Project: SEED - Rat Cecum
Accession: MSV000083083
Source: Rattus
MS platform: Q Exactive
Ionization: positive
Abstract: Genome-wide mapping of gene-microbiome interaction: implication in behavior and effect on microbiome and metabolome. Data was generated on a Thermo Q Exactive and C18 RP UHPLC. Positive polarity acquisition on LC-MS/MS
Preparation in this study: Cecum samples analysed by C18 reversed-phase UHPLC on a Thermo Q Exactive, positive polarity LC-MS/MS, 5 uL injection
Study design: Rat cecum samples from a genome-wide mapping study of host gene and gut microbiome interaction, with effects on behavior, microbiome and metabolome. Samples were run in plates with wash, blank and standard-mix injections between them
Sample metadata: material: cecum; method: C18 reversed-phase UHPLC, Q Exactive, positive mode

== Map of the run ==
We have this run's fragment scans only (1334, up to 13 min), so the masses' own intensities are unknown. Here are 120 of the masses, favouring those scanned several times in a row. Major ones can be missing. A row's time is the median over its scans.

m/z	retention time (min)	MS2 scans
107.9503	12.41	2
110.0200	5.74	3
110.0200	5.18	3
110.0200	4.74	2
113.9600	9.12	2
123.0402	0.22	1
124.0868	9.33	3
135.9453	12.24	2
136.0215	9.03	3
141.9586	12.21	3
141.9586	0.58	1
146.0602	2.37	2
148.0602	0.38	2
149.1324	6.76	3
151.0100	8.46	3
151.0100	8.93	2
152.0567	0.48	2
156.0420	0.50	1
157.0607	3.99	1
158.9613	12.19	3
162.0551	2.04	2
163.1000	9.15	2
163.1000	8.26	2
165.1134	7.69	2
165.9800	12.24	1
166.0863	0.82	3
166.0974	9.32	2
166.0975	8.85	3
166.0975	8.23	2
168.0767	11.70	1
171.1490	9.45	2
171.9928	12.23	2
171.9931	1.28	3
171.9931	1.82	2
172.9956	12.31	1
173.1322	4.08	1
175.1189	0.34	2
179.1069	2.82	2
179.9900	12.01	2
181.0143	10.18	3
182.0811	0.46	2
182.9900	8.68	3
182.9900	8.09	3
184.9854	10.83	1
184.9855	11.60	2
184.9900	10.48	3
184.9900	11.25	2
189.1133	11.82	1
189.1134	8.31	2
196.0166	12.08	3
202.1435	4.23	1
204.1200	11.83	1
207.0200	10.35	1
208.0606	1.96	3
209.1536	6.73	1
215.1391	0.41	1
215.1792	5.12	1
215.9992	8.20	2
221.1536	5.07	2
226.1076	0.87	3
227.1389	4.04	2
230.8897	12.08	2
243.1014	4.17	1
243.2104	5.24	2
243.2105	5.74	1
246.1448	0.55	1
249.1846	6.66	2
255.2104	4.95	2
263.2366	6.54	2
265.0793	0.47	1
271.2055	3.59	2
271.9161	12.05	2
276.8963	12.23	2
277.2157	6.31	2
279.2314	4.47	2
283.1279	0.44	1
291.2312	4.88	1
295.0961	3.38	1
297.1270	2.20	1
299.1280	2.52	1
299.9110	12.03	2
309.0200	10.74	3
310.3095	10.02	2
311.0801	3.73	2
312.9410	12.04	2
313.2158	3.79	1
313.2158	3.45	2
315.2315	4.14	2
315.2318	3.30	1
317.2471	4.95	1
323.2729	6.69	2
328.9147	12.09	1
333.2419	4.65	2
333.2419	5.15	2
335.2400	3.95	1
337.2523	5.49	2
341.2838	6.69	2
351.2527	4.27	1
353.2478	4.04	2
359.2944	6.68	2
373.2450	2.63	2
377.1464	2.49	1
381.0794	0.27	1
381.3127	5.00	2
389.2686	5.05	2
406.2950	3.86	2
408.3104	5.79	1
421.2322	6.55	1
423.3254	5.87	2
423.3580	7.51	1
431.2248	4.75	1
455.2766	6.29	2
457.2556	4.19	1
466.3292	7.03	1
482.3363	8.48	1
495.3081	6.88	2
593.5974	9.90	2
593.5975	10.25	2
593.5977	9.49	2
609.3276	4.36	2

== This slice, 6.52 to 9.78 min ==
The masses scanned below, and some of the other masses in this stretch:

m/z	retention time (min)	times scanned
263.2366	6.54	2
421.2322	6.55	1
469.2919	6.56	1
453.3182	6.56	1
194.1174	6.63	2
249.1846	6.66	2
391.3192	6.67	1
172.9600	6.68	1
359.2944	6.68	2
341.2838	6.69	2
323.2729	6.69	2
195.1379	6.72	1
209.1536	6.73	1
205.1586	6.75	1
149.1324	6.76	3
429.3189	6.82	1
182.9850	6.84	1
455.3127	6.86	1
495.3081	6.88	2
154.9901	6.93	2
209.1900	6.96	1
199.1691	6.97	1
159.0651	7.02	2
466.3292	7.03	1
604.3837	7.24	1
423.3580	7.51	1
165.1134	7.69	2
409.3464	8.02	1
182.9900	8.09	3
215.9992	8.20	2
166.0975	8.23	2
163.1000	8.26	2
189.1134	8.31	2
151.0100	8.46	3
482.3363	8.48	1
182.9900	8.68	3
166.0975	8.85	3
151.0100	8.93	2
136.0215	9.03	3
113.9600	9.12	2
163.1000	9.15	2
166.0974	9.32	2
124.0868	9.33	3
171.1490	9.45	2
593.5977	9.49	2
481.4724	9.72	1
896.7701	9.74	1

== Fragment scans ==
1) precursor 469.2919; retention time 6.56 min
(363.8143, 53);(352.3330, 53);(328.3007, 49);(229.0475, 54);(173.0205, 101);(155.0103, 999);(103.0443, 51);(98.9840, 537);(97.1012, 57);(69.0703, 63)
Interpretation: Probably LPG O-16:1, C22H45O8P, as [M+H]+. (p = 0.90).
Peak assignments:
- m/z 69.0703 C5H9+
- m/z 97.1012 C7H13+
- m/z 98.9840 H4O4P+
- m/z 155.0103 C3H8O5P+
- m/z 173.0205 C3H10O6P+
- m/z 229.0475 C6H14O7P+

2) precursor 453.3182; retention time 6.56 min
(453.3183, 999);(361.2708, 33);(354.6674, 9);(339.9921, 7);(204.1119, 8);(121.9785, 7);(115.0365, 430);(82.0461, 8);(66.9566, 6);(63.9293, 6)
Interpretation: Best ion formula, uncertain: C24H46NaO6+. (p = 0.65).
Ranked candidates for C24H46O6 [M+Na]+:
- Sorbitan stearate, CCCCCCCCCCCCCCCCCC(=O)OCC(O)C1OCC(O)C1O: 46%
- not listed: 54%
Peak assignments:
- m/z 115.0365 C3H8NaO3+
- m/z 361.2708 C21H38NaO3+
- m/z 453.3183 C24H46NaO6+ precursor

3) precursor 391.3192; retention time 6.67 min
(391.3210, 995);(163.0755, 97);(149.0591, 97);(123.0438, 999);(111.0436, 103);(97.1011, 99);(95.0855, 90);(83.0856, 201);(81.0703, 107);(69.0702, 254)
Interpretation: Ion C25H43O3+, likely [M+H]+ of C25H42O3; structure open. (p = 0.73).
Ranked candidates for C25H42O3 [M+H]+:
- OCCCCCCCCC=CCCCCCCCCCc1cc(O)cc(O)c1 (in silico): 6%
- CC(=O)CCCCCCCCCCCCCCCCCc1cc(O)cc(O)c1 (in silico): 4%
- not listed: 90%
Peak assignments:
- m/z 69.0702 C5H9+
- m/z 81.0703 C6H9+
- m/z 83.0856 C6H11+
- m/z 95.0855 C7H11+
- m/z 97.1011 C7H13+
- m/z 111.0436 C6H7O2+
- m/z 123.0438 C7H7O2+
- m/z 149.0591 C9H9O2+
- m/z 163.0755 C10H11O2+
- m/z 391.3210 C25H43O3+ precursor

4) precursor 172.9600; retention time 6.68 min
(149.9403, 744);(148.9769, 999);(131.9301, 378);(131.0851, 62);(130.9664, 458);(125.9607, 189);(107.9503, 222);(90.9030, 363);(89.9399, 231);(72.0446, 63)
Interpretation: Reads as inorganic or metal-containing ion. (p = 0.80)

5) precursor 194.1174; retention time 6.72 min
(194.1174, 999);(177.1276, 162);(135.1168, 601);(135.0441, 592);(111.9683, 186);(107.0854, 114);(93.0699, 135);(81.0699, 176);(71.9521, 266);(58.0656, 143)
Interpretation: Ion C11H16NO2+, likely [M+H]+ of C11H15NO2; structure open. A better scan would help confirm this. (p = 0.75).
Peak assignments:
- m/z 58.0656 C3H8N+
- m/z 81.0699 C6H9+
- m/z 93.0699 C7H9+
- m/z 107.0854 C8H11+
- m/z 135.0441 C8H7O2+
- m/z 135.1168 C10H15+
- m/z 194.1174 C11H16NO2+ precursor

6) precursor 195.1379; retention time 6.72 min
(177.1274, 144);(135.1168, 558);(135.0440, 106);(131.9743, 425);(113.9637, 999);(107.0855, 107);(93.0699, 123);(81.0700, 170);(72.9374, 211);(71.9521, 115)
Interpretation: Ion C12H19O2+, likely [M+H]+ of C12H18O2; structure open. Much of the strong signal is not assigned to this ion.

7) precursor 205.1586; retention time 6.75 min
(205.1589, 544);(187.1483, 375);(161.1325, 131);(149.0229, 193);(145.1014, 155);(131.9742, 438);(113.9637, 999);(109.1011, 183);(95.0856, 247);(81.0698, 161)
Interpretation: Composition C14H21O+; not identified further.

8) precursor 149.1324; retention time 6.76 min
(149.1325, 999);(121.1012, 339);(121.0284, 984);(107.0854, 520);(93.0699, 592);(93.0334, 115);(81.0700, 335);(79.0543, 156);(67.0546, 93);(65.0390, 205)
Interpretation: Composition C11H17+; not identified further. (p = 1.00).
Peak assignments:
- m/z 65.0390 C5H5+
- m/z 67.0546 C5H7+
- m/z 79.0543 C6H7+
- m/z 81.0700 C6H9+
- m/z 93.0699 C7H9+
- m/z 107.0854 C8H11+
- m/z 121.1012 C9H13+
- m/z 149.1325 C11H17+ precursor

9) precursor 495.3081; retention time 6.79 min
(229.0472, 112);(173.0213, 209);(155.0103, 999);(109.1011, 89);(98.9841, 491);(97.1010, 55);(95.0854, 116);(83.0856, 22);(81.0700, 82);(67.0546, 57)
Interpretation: Ion C24H48O8P+, likely [M+H]+ of C24H47O8P; structure open. (p = 0.99). Class: Glycerophospholipids.
Peak assignments:
- m/z 67.0546 C5H7+
- m/z 81.0700 C6H9+
- m/z 95.0854 C7H11+
- m/z 97.1010 C7H13+
- m/z 98.9841 H4O4P+
- m/z 109.1011 C8H13+
- m/z 155.0103 C3H8O5P+
- m/z 173.0213 C3H10O6P+
- m/z 229.0472 C6H14O7P+

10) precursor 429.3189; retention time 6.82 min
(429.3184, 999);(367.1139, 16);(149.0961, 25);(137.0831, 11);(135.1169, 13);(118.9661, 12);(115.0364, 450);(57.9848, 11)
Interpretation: Best ion formula, uncertain: C22H46NaO6+. (p = 0.74).
Peak assignments:
- m/z 115.0364 C3H8NaO3+
- m/z 149.0961 C10H13O+
- m/z 429.3184 C22H46NaO6+ precursor

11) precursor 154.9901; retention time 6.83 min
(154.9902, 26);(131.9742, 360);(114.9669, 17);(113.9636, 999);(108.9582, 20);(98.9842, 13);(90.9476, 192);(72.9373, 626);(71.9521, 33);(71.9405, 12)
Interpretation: Reads as inorganic or metal-containing ion. (p = 0.80)

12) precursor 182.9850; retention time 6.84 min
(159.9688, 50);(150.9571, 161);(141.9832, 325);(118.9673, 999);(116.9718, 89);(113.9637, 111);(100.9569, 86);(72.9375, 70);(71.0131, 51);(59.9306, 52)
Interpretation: Reads as inorganic or metal-containing ion. (p = 0.80)

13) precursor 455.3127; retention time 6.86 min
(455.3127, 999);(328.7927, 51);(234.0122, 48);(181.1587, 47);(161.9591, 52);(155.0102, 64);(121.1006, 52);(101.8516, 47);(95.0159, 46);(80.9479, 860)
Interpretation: Composition C27H44NaO4+; not identified further. This ion alone may not settle the call.

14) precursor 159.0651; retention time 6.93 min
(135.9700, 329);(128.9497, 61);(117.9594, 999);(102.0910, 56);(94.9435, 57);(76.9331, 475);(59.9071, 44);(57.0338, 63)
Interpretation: Reads as inorganic or metal-containing ion. (p = 0.80)

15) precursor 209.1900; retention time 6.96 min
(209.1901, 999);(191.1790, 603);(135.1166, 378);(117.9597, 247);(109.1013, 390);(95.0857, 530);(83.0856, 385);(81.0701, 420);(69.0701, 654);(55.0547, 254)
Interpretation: Composition C14H25O+; not identified further. (p = 1.00). Class: Fatty Acyls.
Peak assignments:
- m/z 55.0547 C4H7+
- m/z 69.0701 C5H9+
- m/z 81.0701 C6H9+
- m/z 83.0856 C6H11+
- m/z 95.0857 C7H11+
- m/z 109.1013 C8H13+
- m/z 135.1166 C10H15+
- m/z 191.1790 C14H23+
- m/z 209.1901 C14H25O+ precursor

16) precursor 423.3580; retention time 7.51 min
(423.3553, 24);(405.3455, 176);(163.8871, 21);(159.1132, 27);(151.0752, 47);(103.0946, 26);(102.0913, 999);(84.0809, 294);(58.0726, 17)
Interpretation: Composition C25H47N2O3+; not identified further. (p = 0.96).
Peak assignments:
- m/z 84.0809 C5H10N+
- m/z 102.0913 C5H12NO+
- m/z 151.0752 C9H11O2+
- m/z 423.3553 C25H47N2O3+ precursor

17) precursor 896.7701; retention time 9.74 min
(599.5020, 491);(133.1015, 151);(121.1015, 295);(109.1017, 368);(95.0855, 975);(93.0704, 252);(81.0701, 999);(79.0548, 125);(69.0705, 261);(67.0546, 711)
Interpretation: Lipid: TG 54:6 (C57H98O6, [M+NH4]+).
Peak assignments:
- m/z 67.0546 C5H7+
- m/z 69.0705 C5H9+
- m/z 79.0548 C6H7+
- m/z 81.0701 C6H9+
- m/z 93.0704 C7H9+
- m/z 95.0855 C7H11+
- m/z 109.1017 C8H13+
- m/z 121.1015 C9H13+
- m/z 133.1015 C10H13+
- m/z 599.5020 C39H67O4+

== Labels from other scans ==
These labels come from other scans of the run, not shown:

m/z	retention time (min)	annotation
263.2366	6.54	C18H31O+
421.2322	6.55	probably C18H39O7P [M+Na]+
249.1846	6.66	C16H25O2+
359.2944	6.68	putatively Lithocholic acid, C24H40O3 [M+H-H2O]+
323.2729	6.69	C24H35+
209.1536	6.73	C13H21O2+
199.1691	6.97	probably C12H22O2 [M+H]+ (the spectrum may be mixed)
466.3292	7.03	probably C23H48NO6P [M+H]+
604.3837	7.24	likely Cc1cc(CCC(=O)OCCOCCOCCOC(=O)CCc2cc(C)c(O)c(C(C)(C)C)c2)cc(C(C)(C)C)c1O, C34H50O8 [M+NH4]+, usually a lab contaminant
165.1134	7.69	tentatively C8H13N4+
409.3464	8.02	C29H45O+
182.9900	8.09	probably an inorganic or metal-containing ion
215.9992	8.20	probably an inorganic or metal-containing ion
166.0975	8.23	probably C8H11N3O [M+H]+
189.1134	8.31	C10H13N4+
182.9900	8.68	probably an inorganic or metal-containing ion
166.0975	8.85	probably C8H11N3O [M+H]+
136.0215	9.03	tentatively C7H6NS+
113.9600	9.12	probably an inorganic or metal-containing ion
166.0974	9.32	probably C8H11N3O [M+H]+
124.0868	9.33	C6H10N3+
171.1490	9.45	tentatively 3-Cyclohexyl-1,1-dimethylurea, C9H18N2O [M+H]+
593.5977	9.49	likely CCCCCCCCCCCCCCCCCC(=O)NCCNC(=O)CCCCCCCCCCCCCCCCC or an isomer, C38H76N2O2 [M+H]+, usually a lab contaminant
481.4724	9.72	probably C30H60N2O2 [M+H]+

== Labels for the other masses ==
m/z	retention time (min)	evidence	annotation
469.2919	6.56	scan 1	likely LPG O-16:1, C22H45O8P [M+H]+
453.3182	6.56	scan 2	tentatively C24H46NaO6+
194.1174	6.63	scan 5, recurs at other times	probably C11H15NO2 [M+H]+ (perhaps background, or a peak's tail)
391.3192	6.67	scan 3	probably C25H42O3 [M+H]+
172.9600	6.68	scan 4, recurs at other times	probably an inorganic or metal-containing ion (perhaps background, or a peak's tail)
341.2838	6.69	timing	probably [M+H-2H2O]+ of the molecule that gives 359.2944 (putatively Lithocholic acid)
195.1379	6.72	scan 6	probably C12H18O2 [M+H]+ (the spectrum may be mixed)
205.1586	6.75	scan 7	probably C14H21O+
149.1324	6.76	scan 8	C11H17+
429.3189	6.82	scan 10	tentatively C22H46NaO6+
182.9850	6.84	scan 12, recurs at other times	probably an inorganic or metal-containing ion (perhaps background, or a peak's tail)
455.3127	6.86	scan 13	probably C27H44NaO4+
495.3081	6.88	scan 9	probably C24H47O8P [M+H]+
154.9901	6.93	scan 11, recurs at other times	probably an inorganic or metal-containing ion (perhaps background, or a peak's tail)
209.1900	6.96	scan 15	C14H25O+
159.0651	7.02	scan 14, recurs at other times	probably an inorganic or metal-containing ion (perhaps background, or a peak's tail)
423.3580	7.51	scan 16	C25H47N2O3+
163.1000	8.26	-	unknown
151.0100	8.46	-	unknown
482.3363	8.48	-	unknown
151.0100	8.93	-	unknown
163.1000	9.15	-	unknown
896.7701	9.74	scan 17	TG 54:6, C57H98O6 [M+NH4]+

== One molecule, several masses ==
- At 6.68 min, 2 masses probably come from one molecule, putatively Lithocholic acid (C24H40O3): 359.2944 [M+H-H2O]+ and 341.2838 [M+H-2H2O]+.